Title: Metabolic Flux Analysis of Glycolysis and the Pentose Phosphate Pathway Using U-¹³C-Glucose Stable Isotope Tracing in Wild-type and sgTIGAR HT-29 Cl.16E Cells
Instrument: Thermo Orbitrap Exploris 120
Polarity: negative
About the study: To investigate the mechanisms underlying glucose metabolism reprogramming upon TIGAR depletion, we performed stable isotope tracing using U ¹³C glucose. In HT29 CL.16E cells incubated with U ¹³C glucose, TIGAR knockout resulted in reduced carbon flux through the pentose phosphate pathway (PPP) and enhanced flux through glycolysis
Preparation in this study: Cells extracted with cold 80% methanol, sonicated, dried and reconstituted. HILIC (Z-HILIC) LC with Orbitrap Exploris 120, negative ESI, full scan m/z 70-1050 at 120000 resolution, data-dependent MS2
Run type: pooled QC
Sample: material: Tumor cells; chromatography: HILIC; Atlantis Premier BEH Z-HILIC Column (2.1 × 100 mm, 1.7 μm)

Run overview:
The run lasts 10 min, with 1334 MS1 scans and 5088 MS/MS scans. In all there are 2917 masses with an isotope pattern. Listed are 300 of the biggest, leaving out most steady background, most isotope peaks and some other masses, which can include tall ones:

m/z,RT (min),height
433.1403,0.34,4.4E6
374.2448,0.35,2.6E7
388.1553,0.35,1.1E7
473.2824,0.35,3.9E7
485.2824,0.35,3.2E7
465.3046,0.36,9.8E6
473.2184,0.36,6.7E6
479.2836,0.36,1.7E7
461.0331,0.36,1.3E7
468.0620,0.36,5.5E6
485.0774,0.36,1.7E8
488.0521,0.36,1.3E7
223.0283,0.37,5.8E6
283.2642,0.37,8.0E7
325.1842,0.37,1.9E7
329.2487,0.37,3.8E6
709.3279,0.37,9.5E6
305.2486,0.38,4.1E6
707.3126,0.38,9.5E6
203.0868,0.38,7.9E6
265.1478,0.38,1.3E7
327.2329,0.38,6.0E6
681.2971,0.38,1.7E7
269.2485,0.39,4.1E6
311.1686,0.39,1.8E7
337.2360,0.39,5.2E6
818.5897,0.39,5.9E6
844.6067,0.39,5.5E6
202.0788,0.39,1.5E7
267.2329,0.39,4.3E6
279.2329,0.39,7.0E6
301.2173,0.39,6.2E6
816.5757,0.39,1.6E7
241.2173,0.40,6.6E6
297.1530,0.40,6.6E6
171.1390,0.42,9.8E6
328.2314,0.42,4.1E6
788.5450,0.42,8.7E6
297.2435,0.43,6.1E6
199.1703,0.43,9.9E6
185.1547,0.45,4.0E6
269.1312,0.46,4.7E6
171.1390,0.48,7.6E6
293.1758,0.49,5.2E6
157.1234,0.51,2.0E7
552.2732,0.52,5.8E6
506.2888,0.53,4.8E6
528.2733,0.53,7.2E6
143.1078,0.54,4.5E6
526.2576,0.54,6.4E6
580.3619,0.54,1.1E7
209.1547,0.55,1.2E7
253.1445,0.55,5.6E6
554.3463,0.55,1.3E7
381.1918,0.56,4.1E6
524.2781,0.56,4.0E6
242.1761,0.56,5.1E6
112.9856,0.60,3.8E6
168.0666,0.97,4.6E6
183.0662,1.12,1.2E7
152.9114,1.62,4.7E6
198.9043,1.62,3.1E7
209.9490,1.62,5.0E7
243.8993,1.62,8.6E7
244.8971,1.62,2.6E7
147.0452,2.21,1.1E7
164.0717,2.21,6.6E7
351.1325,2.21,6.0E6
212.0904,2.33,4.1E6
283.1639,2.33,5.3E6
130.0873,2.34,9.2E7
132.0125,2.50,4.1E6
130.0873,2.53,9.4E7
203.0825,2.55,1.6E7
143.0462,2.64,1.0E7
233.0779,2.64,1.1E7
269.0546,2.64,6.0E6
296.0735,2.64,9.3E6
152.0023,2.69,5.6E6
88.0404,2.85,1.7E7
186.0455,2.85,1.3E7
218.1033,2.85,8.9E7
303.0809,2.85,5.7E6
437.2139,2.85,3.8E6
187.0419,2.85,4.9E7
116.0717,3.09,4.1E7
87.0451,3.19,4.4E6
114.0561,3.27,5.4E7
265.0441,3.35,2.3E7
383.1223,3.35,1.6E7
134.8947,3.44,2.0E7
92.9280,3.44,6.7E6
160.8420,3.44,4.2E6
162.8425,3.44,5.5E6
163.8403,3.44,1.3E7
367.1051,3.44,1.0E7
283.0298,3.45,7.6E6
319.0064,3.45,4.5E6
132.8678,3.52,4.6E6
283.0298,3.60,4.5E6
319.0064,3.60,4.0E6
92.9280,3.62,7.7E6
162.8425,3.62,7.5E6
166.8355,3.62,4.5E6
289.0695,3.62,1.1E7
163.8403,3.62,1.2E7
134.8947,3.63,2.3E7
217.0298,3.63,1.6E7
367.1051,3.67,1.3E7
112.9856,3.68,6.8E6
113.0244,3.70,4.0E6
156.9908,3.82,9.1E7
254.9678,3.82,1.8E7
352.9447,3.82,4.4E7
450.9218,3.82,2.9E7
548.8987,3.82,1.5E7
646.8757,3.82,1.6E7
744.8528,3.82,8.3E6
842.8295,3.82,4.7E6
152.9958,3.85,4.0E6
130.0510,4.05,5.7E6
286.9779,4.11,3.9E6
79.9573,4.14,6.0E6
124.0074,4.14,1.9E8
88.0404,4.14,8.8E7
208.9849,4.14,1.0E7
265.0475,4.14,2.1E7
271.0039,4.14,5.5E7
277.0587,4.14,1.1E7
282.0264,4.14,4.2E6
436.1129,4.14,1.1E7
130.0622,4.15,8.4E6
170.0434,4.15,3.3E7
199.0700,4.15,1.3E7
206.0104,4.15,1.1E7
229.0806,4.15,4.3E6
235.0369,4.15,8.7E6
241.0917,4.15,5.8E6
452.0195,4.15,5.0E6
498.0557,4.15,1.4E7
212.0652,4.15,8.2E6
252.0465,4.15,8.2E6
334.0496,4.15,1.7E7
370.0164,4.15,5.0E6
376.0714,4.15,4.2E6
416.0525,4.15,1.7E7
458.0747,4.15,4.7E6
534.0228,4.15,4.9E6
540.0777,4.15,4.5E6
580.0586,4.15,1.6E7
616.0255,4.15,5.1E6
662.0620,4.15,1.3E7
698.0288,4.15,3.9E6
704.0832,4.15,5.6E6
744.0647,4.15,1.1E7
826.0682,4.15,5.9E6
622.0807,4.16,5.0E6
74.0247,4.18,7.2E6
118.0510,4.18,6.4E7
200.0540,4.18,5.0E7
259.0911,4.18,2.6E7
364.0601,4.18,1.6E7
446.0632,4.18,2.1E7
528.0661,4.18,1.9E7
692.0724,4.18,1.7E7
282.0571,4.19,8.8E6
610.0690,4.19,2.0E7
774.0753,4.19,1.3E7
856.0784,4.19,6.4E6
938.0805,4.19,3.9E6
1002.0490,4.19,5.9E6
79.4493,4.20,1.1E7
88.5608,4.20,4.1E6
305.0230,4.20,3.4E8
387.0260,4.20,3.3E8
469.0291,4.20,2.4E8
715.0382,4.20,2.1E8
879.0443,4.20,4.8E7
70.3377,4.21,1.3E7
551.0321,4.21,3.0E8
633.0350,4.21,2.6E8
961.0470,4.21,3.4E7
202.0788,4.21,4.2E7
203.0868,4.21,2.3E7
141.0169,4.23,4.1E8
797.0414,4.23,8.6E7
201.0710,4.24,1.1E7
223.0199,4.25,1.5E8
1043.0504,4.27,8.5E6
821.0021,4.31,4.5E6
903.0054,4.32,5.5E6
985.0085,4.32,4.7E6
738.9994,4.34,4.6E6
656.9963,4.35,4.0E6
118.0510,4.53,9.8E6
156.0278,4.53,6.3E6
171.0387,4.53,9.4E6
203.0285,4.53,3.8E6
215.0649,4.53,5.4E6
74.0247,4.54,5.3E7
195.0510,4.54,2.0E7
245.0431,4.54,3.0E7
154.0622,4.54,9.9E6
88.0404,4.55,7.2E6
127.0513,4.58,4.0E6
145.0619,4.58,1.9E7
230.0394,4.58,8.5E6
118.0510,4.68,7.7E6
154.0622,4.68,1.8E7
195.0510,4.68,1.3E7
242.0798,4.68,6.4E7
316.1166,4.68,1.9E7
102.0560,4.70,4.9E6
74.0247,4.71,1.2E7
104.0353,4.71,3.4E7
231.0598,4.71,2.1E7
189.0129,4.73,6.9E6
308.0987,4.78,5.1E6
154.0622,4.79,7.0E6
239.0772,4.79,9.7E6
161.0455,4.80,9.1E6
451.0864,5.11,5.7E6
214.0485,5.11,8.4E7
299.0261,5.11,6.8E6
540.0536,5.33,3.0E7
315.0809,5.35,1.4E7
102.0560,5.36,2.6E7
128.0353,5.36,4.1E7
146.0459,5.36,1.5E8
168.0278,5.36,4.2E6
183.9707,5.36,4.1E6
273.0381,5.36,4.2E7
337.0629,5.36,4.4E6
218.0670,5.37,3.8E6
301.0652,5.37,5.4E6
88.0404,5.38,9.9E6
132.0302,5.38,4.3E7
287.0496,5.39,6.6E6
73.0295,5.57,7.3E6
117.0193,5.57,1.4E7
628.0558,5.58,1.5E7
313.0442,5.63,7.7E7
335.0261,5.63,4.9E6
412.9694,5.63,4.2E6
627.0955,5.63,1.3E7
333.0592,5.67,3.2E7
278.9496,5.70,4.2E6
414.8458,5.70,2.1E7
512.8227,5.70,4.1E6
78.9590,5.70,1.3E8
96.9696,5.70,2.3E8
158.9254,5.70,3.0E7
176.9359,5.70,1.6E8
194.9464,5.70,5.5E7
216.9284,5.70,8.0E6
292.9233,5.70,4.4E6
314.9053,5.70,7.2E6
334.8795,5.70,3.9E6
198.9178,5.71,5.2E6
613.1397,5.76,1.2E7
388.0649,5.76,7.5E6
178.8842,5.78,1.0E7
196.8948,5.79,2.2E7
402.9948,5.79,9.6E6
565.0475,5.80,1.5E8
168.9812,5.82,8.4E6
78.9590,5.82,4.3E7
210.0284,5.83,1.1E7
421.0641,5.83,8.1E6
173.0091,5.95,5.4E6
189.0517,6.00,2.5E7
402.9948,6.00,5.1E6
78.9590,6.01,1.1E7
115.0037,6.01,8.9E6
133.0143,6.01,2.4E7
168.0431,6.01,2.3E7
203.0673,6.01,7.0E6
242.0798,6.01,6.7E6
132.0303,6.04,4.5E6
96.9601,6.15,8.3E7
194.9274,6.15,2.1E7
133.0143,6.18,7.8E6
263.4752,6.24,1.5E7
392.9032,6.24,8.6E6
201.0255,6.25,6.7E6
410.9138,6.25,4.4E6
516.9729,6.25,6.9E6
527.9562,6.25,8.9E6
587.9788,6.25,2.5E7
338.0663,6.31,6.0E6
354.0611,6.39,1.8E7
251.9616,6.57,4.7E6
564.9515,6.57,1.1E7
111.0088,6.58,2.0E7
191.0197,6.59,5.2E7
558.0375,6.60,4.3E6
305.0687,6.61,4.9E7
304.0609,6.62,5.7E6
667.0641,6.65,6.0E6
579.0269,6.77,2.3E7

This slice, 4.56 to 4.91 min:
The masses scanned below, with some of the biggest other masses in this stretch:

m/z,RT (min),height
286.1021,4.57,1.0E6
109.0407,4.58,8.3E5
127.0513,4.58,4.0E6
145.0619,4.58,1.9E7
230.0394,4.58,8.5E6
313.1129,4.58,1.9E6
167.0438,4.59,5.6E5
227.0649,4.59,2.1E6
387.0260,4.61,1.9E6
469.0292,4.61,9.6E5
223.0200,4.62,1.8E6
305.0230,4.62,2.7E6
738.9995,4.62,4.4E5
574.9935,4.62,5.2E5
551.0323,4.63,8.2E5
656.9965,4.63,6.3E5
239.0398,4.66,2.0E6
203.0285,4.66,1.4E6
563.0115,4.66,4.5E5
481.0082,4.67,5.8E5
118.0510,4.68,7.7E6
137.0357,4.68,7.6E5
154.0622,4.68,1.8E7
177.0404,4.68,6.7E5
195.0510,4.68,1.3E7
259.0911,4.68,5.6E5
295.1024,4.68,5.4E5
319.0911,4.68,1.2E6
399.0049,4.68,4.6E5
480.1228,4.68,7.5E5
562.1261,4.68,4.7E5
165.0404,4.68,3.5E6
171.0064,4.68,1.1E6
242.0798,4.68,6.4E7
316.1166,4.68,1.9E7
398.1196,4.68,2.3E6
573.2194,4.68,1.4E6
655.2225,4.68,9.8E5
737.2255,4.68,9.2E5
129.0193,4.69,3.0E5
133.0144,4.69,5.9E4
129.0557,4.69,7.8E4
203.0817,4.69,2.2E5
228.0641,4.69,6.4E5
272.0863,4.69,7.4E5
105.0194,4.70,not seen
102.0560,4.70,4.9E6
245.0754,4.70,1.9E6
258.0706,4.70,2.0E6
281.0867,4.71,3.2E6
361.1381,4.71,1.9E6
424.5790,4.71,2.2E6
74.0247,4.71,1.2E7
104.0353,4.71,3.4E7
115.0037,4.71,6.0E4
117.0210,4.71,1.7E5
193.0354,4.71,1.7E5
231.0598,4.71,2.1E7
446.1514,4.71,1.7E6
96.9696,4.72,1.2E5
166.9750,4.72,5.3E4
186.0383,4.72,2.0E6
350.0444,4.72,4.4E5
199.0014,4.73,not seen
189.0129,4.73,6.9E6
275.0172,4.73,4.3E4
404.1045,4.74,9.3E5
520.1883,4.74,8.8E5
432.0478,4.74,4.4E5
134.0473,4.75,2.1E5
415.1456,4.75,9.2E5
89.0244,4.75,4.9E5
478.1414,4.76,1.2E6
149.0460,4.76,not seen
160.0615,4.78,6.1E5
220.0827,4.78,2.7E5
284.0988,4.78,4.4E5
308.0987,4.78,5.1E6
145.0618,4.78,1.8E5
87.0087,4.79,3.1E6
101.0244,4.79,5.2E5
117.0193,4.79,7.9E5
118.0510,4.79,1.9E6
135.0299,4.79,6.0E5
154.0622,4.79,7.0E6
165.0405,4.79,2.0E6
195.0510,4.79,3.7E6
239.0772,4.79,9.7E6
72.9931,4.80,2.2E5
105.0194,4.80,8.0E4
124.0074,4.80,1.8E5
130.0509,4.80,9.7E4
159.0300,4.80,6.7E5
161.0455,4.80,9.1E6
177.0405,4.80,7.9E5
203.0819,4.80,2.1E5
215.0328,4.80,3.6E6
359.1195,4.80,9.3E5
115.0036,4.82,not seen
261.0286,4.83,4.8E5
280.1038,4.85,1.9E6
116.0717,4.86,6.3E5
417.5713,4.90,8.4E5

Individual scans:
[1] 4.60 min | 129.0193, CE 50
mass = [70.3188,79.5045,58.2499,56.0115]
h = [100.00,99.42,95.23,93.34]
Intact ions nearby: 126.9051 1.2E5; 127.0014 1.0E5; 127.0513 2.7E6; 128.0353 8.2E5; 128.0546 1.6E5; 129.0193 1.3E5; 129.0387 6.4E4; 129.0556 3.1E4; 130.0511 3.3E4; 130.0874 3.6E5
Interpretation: The ion is C5H5O4-. This scan alone may not settle the call.

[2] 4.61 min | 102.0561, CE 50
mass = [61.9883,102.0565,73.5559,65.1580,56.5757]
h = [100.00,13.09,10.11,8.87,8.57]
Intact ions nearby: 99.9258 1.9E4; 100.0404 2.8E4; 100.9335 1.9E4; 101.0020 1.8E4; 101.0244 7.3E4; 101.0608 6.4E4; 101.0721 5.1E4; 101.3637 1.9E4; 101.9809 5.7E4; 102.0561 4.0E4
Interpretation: The ion is C4H8NO2-. This scan alone may not settle the call. Some main peaks are unassigned, so the spectrum may be mixed. The spectrum may be mixed.

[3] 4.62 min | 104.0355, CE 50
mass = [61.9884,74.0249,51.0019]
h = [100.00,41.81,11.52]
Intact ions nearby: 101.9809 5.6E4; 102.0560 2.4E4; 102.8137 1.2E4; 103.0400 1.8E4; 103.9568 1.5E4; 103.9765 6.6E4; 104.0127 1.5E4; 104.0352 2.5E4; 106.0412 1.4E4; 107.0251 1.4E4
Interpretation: The ion is C3H6NO3-. (p = 0.92).
Annotated peaks: 74.0249 = C2H4NO2- loss of CH2O

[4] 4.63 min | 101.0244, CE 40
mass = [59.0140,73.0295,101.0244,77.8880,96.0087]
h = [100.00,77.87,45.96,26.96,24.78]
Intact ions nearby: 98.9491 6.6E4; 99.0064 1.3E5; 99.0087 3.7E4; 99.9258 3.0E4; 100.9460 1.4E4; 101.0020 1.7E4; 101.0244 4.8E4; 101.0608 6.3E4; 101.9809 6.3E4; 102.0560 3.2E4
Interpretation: The ion is C4H5O3-. (p = 0.99).
Annotated peaks: 59.0140 = C2H3O2- loss of C2H2O; 73.0295 = C3H5O2- loss of CO; 101.0244 = precursor

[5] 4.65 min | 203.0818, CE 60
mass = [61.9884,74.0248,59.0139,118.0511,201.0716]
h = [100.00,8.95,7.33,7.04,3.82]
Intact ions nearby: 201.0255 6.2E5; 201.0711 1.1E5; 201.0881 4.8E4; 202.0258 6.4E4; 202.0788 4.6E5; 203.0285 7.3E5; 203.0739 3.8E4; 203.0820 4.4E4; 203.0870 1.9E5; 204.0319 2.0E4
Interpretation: Fragments with one fitting formula: 74.0248 C2H4NO2-, 59.0139 C2H3O2-. The spectrum may be mixed.

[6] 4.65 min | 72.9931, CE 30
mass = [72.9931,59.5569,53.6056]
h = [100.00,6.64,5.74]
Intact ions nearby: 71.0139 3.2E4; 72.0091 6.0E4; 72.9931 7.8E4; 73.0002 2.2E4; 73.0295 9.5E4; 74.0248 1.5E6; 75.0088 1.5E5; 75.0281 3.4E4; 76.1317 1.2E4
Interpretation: The ion is C2HO3-. Another ion of the same compound would help confirm this. The spectrum may be mixed.

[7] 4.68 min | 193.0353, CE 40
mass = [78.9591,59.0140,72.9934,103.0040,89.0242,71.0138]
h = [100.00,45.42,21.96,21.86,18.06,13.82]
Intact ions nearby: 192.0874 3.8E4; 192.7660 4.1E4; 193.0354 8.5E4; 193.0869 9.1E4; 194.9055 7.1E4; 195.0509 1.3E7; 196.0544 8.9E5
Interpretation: The ion is C6H9O7-. (p = 1.00) The spectrum may be mixed.
Annotated peaks: 59.0140 = C2H3O2- loss of C4H6O5; 71.0138 = C3H3O2- loss of C3H6O5; 72.9934 = C2HO3- loss of C4H8O4; 89.0242 = C3H5O3- loss of C3H4O4; 103.0040 = C3H3O4- loss of C3H6O3

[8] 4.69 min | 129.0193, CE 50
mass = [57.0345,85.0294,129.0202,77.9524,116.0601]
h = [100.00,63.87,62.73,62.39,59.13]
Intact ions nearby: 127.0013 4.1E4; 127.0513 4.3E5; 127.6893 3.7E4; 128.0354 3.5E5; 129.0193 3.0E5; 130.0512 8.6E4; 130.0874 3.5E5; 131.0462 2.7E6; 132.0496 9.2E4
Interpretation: Likely formula C5H6O4 ([M-H]-, ion C5H5O4-). (p = 0.97).
Chance of each structure for C5H6O4 [M-H]-: 0.34 Acetylpyruvic acid, CC(=O)CC(=O)C(=O)O; 0.08 2-formyl-3-oxobutanoic acid, CC(=O)C(C=O)C(=O)O; 0.07 2,5-dioxopentanoic acid, O=CCCC(=O)C(=O)O; 0.07 O=C1CCC(C(=O)O)O1; 0.06 Monomethyl fumarate, COC(=O)C=CC(=O)O; 0.38 something else
Annotated peaks: 57.0345 = C3H5O- loss of C2O3; 85.0294 = C4H5O2- loss of CO2; 129.0202 = precursor

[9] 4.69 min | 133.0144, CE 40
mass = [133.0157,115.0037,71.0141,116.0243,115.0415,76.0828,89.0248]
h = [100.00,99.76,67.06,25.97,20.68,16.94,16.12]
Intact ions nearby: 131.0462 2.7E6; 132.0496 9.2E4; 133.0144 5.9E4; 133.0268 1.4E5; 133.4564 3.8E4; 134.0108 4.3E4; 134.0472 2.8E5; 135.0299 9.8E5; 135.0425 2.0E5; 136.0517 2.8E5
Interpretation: The ion is C4H5O5-. This scan alone may not settle the call. (p = 0.98) The spectrum may be mixed.
Annotated peaks: 71.0141 = C3H3O2- loss of CH2O3; 89.0248 = C3H5O3- loss of CO2; 115.0037 = C4H3O4- loss of H2O; 133.0157 = precursor

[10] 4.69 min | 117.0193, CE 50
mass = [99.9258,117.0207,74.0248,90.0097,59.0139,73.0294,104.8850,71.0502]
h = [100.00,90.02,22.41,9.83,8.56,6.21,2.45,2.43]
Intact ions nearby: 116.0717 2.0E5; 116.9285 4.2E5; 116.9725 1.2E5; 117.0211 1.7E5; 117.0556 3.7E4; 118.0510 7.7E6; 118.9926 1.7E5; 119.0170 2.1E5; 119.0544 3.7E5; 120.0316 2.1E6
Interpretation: The ion is C4H5O4-. The spectrum may be mixed.

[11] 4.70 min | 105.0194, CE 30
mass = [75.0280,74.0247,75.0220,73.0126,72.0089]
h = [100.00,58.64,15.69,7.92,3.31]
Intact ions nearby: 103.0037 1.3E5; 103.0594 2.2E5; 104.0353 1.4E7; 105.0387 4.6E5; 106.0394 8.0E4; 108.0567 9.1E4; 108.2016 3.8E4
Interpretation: The ion is C3H5O4-. Some main peaks are unassigned, so the spectrum may be mixed.

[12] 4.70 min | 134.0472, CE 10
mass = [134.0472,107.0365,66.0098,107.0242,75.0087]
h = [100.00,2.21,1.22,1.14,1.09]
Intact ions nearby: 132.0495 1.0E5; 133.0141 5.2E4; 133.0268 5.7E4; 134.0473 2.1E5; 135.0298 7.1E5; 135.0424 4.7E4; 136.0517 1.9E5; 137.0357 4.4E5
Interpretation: The ion is C5H4N5-. (p = 1.00).
Annotated peaks: 107.0365 = C4H3N4- loss of HCN; 134.0472 = precursor

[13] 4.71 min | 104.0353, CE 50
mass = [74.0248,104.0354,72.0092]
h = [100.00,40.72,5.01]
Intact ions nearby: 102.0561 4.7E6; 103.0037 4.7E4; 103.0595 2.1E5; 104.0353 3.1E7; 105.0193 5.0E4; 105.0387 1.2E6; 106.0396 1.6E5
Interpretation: C3H7NO3, seen as [M-H]-; assigned to SERINE, NC(CO)C(=O)O. (p = 0.91).
Chance of each structure for C3H7NO3 [M-H]-: 0.91 SERINE, NC(CO)C(=O)O; 0.09 something else
Annotated peaks: 72.0092 = C2H2NO2- loss of CH4O; 74.0248 = C2H4NO2- glycinate; 104.0354 = precursor

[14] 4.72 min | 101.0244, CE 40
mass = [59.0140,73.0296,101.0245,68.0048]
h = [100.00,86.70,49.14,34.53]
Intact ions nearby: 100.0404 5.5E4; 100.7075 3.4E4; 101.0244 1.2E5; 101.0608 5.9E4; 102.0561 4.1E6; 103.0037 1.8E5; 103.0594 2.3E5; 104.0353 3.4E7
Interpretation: The ion is C4H5O3-. (p = 0.99).
Annotated peaks: 59.0140 = C2H3O2- loss of C2H2O; 73.0296 = C3H5O2- loss of CO; 101.0245 = precursor

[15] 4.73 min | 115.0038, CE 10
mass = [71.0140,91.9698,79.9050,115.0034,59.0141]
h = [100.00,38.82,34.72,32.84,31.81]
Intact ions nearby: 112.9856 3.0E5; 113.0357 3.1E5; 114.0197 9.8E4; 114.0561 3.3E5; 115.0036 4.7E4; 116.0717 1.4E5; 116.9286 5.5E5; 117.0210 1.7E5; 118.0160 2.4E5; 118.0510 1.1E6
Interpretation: The ion is C4H3O4-. (p = 1.00).
Annotated peaks: 59.0141 = C2H3O2- loss of C2O2; 71.0140 = C3H3O2- loss of CO2; 115.0034 = precursor

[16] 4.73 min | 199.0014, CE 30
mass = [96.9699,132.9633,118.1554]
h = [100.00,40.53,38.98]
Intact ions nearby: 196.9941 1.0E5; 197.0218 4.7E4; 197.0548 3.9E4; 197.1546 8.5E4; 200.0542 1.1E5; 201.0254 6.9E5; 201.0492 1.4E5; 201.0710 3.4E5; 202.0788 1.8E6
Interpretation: Likely formula C4H9O7P ([M-H]-, ion C4H8O7P-). (p = 0.92).
Chance of each structure for C4H9O7P [M-H]-: 0.41 Erythrose 4-phosphate, O=CC(O)C(O)COP(=O)(O)O; 0.04 Erythrulose 1-phosphate, O=C(COP(=O)(O)O)C(O)CO; 0.55 something else
Annotated peaks: 96.9699 = H2O4P- loss of C4H6O3

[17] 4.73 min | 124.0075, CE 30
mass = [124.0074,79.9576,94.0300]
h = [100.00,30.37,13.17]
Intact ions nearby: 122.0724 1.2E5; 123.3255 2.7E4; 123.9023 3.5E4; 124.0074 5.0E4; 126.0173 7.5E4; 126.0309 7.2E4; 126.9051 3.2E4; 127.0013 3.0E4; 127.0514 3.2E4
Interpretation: C2H7NO3S, seen as [M-H]-; assigned to Taurine, NCCS(=O)(=O)O. (p = 0.93).
Chance of each structure for C2H7NO3S [M-H]-: 0.93 Taurine, NCCS(=O)(=O)O; 0.04 dimethylsulfamic acid, CN(C)S(=O)(=O)O; 0.03 something else

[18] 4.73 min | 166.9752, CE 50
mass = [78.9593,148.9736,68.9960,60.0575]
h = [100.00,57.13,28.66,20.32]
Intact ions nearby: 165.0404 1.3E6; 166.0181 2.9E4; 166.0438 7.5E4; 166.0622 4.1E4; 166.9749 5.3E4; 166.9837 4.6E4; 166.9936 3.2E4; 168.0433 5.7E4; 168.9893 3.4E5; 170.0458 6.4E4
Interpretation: Tentatively Phosphoenolpyruvate, C=C(OP(=O)(O)O)C(=O)O or a related isomer (C3H5O6P, [M-H]-). The spectrum may be mixed.

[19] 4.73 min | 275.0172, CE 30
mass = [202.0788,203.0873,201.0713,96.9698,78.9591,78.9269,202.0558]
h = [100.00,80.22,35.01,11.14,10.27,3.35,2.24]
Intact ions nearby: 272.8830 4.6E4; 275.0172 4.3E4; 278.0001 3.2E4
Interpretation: The ion is C6H12O10P-. Some main peaks are unassigned, so the spectrum may be mixed.

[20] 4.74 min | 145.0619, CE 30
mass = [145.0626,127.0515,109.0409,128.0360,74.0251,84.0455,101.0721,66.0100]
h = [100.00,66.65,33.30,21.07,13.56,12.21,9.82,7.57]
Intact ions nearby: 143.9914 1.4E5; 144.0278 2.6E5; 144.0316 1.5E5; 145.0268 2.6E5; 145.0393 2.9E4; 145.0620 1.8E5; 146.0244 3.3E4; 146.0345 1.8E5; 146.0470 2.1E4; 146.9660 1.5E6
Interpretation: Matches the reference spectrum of Glutamine. Formula C5H10N2O3, ion [M-H]-, structure C(=O)(O)C(N)CCC(N)=O. A positional isomer or stereoisomer could give the same spectrum.
Annotated peaks: 74.0251 = C2H4NO2- glycinate; 84.0455 = C4H6NO- loss of CH3NO2; 101.0721 = C4H9N2O- loss of CO2; 109.0409 = C5H5N2O- loss of 2 H2O; 127.0515 = C5H7N2O2- loss of H2O; 128.0360 = C5H6NO3- loss of NH3; 145.0626 = precursor

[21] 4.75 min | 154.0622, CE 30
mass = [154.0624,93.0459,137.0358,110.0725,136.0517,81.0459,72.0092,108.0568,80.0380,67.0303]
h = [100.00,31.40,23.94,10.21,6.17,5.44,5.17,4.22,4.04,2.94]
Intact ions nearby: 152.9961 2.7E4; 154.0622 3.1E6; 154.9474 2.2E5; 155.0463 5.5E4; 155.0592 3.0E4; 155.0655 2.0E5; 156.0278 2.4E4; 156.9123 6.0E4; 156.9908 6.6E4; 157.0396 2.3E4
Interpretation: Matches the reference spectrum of histidine. Formula C6H9N3O2, ion [M-H]-, structure NC(Cc1c[nH]cn1)C(=O)O.
Annotated peaks: 67.0303 = C3H3N2- loss of C3H5NO2; 72.0092 = C2H2NO2- loss of C4H6N2; 80.0380 = C4H4N2-•; 81.0459 = C4H5N2- loss of C2H3NO2; 93.0459 = C5H5N2- loss of CH3NO2; 108.0568 = C5H6N3- loss of CH2O2; 110.0725 = C5H8N3- loss of CO2; 136.0517 = C6H6N3O- loss of H2O; 137.0358 = C6H5N2O2- loss of NH3; 154.0624 = precursor

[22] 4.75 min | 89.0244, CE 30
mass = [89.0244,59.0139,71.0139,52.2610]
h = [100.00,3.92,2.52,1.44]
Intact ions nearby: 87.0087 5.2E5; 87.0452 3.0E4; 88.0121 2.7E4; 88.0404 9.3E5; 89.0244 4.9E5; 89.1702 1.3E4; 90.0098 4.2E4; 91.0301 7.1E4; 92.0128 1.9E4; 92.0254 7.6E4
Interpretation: Tentatively Glyceraldehyde, O=CC(O)CO or a related isomer (C3H6O3, [M-H]-). (p = 0.53).
Annotated peaks: 59.0139 = C2H3O2- loss of CH2O; 71.0139 = C3H3O2- loss of H2O; 89.0244 = precursor

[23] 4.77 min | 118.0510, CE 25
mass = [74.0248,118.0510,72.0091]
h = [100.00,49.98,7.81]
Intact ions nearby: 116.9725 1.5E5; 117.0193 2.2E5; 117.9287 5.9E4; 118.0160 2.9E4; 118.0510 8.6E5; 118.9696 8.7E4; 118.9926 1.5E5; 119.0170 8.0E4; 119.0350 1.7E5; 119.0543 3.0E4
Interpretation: [M-H]- of C4H9NO3, probably threonine, CC(O)C(N)C(=O)O. (p = 0.80). Likely class: Carboxylic acids and derivatives.
Chance of each structure for C4H9NO3 [M-H]-: 0.80 threonine, CC(O)C(N)C(=O)O; 0.04 1-amino-1,3-dihydroxybutan-2-one, CC(O)C(=O)C(N)O; 0.16 something else
Annotated peaks: 72.0091 = C2H2NO2- loss of C2H6O; 74.0248 = C2H4NO2- glycinate; 118.0510 = precursor

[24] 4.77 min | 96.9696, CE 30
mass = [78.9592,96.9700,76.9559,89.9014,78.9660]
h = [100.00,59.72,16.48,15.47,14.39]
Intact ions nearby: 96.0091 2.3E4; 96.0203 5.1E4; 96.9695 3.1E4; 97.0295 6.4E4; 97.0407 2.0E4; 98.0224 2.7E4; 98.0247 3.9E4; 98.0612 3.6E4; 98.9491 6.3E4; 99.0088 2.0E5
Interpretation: Likely inorganic or metal-containing ion. (p = 0.65) The spectrum may be mixed.

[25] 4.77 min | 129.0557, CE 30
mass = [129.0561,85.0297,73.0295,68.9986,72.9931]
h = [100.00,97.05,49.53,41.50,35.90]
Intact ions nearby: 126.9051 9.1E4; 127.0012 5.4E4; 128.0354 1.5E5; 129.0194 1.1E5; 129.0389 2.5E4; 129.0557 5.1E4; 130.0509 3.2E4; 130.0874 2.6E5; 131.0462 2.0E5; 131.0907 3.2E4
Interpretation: Likely formula C6H10O3 ([M-H]-, ion C6H9O3-). (p = 0.91).
Chance of each structure for C6H10O3 [M-H]-: 0.28 2-Oxohexanoic acid, CCCCC(=O)C(=O)O; 0.72 something else
Annotated peaks: 68.9986 = C3HO2- loss of C3H8O; 72.9931 = C2HO3- loss of C4H8; 73.0295 = C3H5O2- loss of C3H4O; 85.0297 = C4H5O2- loss of C2H4O; 129.0561 = precursor

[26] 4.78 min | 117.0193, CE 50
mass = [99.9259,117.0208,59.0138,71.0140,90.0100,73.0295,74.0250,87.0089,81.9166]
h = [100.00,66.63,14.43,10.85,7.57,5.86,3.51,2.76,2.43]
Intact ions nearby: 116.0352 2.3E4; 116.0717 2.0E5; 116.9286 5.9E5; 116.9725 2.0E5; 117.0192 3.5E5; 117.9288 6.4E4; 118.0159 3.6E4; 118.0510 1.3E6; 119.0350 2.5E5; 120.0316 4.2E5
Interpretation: The ion is C4H5O4-. The spectrum may be mixed.

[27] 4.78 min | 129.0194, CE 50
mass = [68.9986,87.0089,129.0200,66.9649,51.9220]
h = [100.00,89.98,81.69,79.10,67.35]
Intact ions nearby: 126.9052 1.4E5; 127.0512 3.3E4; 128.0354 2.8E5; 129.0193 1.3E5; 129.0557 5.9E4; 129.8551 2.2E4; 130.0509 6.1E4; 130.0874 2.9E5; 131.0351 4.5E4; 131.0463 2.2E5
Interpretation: The ion is C5H5O4-. (p = 0.97).
Annotated peaks: 68.9986 = C3HO2- loss of C2H4O2; 87.0089 = C3H3O3- loss of C2H2O; 129.0200 = precursor

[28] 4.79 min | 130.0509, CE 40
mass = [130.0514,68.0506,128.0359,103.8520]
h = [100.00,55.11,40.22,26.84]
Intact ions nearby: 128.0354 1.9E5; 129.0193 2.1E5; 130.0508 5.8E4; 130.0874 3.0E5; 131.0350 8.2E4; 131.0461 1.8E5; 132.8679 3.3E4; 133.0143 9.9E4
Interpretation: The ion is C5H8NO3-. The spectrum may be mixed.

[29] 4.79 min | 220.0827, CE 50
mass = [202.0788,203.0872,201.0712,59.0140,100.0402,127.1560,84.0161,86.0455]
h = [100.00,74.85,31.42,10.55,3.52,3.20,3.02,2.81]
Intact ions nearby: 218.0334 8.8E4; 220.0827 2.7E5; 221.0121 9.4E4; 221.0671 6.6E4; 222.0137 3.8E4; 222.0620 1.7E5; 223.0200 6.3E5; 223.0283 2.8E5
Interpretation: Ion formula probably C8H14NO6-. Another ion of the same compound would help confirm this. Some main peaks are unassigned, so the spectrum may be mixed.

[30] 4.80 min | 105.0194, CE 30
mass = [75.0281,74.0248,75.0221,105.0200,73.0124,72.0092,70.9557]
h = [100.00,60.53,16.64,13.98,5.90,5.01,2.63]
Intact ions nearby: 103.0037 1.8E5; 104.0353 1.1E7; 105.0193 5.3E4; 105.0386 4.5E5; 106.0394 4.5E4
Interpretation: The ion is C3H5O4-. Some main peaks are unassigned, so the spectrum may be mixed. The spectrum may be mixed.

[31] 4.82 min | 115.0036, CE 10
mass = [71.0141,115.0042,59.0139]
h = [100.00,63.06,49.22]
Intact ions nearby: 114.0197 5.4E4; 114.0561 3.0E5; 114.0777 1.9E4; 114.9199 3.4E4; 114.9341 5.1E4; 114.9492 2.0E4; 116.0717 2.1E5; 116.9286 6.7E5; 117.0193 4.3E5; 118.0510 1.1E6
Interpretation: Ion formula probably C4H3O4-. (p = 0.82).
Annotated peaks: 59.0139 = C2H3O2- loss of C2O2; 71.0141 = C3H3O2- loss of CO2; 115.0042 = precursor

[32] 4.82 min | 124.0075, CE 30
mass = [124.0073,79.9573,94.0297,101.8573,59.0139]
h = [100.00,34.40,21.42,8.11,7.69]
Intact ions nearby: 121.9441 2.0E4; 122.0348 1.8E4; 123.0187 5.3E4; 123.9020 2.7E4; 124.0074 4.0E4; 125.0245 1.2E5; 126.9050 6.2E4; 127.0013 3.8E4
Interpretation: [M-H]- of C2H7NO3S, probably Taurine, NCCS(=O)(=O)O. (p = 0.83).
Chance of each structure for C2H7NO3S [M-H]-: 0.83 Taurine, NCCS(=O)(=O)O; 0.05 dimethylsulfamic acid, CN(C)S(=O)(=O)O; 0.12 something else
Annotated peaks: 59.0139 = C2H3O2- loss of H3NOS; 124.0073 = precursor

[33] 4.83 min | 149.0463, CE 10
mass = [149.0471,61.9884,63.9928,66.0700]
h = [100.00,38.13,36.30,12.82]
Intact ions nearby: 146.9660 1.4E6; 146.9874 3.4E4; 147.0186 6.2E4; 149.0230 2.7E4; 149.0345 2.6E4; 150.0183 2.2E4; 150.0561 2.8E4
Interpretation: Ion formula probably C6H13S2-.

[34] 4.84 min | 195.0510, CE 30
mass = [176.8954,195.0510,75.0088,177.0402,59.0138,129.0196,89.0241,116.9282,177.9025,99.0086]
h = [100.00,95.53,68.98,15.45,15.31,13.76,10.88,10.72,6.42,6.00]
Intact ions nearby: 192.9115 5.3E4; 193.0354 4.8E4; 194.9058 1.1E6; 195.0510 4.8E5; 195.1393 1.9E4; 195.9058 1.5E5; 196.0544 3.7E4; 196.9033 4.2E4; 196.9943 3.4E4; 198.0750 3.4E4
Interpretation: The ion is C6H11O7-. (p = 0.98) Likely class: Organooxygen compounds. This scan alone may not settle the call. The spectrum may be mixed.
Annotated peaks: 59.0138 = C2H3O2- loss of C4H8O5; 75.0088 = C2H3O3- loss of C4H8O4; 89.0241 = C3H5O3- loss of C3H6O4; 99.0086 = C4H3O3-; 129.0196 = C5H5O4-; 177.0402 = C6H9O6- loss of H2O; 195.0510 = precursor

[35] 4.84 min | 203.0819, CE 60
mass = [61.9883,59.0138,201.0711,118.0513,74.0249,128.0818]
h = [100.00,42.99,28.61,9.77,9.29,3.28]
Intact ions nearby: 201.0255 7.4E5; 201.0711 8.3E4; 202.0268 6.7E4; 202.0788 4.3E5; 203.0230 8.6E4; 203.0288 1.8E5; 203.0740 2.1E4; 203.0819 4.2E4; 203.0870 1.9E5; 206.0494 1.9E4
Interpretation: Fragments with one fitting formula: 74.0249 C2H4NO2-, 59.0138 C2H3O2-. The spectrum may be mixed.

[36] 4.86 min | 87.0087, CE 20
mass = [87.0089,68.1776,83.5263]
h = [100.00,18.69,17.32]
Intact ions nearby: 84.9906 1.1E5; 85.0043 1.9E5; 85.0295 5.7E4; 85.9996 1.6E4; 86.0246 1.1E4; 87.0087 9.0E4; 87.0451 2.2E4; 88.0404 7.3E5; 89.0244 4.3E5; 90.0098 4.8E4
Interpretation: Ion formula probably C3H3O3-. Another ion of the same compound would help confirm this.

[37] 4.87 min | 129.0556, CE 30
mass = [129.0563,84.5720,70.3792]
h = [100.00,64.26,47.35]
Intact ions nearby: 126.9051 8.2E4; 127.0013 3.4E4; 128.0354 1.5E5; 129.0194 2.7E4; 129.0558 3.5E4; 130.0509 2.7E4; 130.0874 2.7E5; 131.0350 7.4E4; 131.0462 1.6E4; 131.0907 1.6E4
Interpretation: The ion is C6H9O3-. This scan alone may not settle the call.

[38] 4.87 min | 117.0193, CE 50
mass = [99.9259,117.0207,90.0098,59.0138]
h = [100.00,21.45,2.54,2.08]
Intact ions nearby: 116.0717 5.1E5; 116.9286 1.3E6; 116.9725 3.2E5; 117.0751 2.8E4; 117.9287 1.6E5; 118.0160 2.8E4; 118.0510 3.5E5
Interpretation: The ion is C4H5O4-. The spectrum may be mixed.

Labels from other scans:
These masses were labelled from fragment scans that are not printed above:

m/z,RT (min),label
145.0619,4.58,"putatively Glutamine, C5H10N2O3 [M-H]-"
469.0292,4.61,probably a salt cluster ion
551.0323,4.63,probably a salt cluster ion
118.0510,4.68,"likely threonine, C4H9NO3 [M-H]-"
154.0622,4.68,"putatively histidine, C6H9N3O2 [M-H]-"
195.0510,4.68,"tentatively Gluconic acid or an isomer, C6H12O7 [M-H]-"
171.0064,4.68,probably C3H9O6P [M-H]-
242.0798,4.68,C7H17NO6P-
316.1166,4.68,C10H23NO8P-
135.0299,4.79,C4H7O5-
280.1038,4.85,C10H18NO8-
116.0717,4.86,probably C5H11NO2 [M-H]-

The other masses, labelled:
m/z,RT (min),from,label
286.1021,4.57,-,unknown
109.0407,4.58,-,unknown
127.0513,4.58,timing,probably [M-H-H2O]- of the molecule that gives 145.0619 (putatively Glutamine)
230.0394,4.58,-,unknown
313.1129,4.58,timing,probably [2M+Na-2H]- of the molecule that gives 145.0619 (putatively Glutamine)
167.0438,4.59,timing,probably [M+Na-2H]- of the molecule that gives 145.0619 (putatively Glutamine)
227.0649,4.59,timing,probably [M-H+CH3COONa]- of the molecule that gives 145.0619 (putatively Glutamine)
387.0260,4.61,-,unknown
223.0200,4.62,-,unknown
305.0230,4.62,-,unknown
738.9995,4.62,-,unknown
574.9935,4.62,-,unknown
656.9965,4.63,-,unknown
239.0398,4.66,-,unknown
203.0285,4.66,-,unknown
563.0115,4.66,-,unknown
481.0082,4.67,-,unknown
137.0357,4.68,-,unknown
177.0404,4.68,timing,probably [M-H-H2O]- of the molecule that gives 195.0510 (tentatively Gluconic acid or an isomer)
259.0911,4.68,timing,probably [2M+Na-2H]- of the molecule that gives 118.0510 (likely threonine)
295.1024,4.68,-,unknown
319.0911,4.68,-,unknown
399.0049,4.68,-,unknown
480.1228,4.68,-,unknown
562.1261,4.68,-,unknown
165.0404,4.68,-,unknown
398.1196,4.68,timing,probably [M-H+CH3COONa]- of the molecule that gives 316.1166 (C10H24NO8P)
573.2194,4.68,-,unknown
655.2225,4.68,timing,probably [2M+Na-2H]- of the molecule that gives 316.1166 (C10H24NO8P)
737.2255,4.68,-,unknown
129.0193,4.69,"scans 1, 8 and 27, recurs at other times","probably C5H6O4 [M-H]- (perhaps background, or a peak's tail)"
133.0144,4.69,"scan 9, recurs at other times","probably C4H5O5- (the spectrum may be mixed) (perhaps background, or a peak's tail)"
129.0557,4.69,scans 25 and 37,probably C6H10O3 [M-H]-
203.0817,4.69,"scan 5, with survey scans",probably an isotope peak of 202.0788
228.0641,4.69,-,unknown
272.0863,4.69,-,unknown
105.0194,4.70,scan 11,"probably C3H5O4- (the spectrum may be mixed) (not in the survey scan, so doubtful)"
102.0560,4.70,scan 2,probably C4H8NO2- (the spectrum may be mixed)
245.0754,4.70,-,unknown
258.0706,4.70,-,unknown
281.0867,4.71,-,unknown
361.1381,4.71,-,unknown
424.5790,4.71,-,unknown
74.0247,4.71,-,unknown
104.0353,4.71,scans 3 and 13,"SERINE, C3H7NO3 [M-H]-"
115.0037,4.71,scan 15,C4H3O4-
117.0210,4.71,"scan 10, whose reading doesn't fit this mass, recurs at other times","unknown (perhaps background, or a peak's tail)"
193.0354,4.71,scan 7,C6H9O7- (the spectrum may be mixed)
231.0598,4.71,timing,probably [2M+Na-2H]- of the molecule that gives 104.0353 (SERINE)
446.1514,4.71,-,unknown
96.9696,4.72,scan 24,probably an inorganic or metal-containing ion
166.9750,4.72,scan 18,"tentatively Phosphoenolpyruvate or an isomer, C3H5O6P [M-H]- (the spectrum may be mixed)"
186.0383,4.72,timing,probably [M-H+CH3COONa]- of the molecule that gives 104.0353 (SERINE)
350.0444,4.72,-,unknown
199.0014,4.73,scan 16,"probably C4H9O7P [M-H]- (not in the survey scan, so doubtful)"
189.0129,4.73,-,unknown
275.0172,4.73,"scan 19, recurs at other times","probably C6H12O10P- (the spectrum may be mixed) (perhaps background, or a peak's tail)"
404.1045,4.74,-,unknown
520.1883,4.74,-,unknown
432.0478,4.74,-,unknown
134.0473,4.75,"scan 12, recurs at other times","C5H4N5- (perhaps background, or a peak's tail)"
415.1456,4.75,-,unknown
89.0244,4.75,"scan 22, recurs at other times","tentatively Glyceraldehyde or an isomer, C3H6O3 [M-H]- (perhaps background, or a peak's tail)"
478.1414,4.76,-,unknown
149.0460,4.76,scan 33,"tentatively C6H13S2- (not in the survey scan, so doubtful)"
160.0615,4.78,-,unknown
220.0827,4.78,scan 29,tentatively C8H14NO6- (the spectrum may be mixed)
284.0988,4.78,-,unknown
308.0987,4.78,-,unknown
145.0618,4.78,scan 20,"putatively Glutamine, C5H10N2O3 [M-H]-"
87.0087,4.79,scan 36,tentatively C3H3O3-
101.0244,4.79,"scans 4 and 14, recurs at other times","C4H5O3- (perhaps background, or a peak's tail)"
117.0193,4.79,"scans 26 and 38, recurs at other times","probably C4H5O4- (the spectrum may be mixed) (perhaps background, or a peak's tail)"
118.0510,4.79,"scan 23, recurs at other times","likely threonine, C4H9NO3 [M-H]- (perhaps background, or a peak's tail)"
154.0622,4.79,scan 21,"putatively histidine, C6H9N3O2 [M-H]-"
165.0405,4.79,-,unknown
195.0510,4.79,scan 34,probably C6H11O7- (the spectrum may be mixed)
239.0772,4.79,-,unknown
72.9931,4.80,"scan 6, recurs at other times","probably C2HO3- (the spectrum may be mixed) (perhaps background, or a peak's tail)"
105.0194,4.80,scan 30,probably C3H5O4- (the spectrum may be mixed)
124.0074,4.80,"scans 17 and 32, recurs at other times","Taurine, C2H7NO3S [M-H]- (perhaps background, or a peak's tail)"
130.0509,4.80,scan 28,probably C5H8NO3- (the spectrum may be mixed)
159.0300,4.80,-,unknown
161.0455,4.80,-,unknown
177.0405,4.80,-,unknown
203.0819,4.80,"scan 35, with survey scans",probably an isotope peak of 202.0788
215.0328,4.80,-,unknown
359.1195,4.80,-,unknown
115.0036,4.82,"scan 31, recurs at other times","tentatively C4H3O4- (not in the survey scan, so doubtful) (perhaps background, or a peak's tail)"
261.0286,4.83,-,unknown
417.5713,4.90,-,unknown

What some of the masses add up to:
- At 4.58 min, 5 masses probably come from one molecule, putatively Glutamine (C5H10N2O3): 145.0619 [M-H]-, 167.0438 [M+Na-2H]-, 227.0649 [M-H+CH3COONa]-, 127.0513 [M-H-H2O]- and 313.1129 [2M+Na-2H]-.
- At 4.68 min, 2 masses probably come from one molecule, likely threonine (C4H9NO3): 118.0510 [M-H]- and 259.0911 [2M+Na-2H]-.
- At 4.68 min, 2 masses probably come from one molecule, tentatively Gluconic acid or an isomer (C6H12O7): 195.0510 [M-H]- and 177.0404 [M-H-H2O]-.
- At 4.68 min, 3 masses probably come from one molecule, C10H24NO8P: 316.1166 [M-H]-, 398.1196 [M-H+CH3COONa]- and 655.2225 [2M+Na-2H]-.
- At 4.71 min, 3 masses probably come from one molecule, SERINE (C3H7NO3): 104.0353 [M-H]-, 186.0383 [M-H+CH3COONa]- and 231.0598 [2M+Na-2H]-.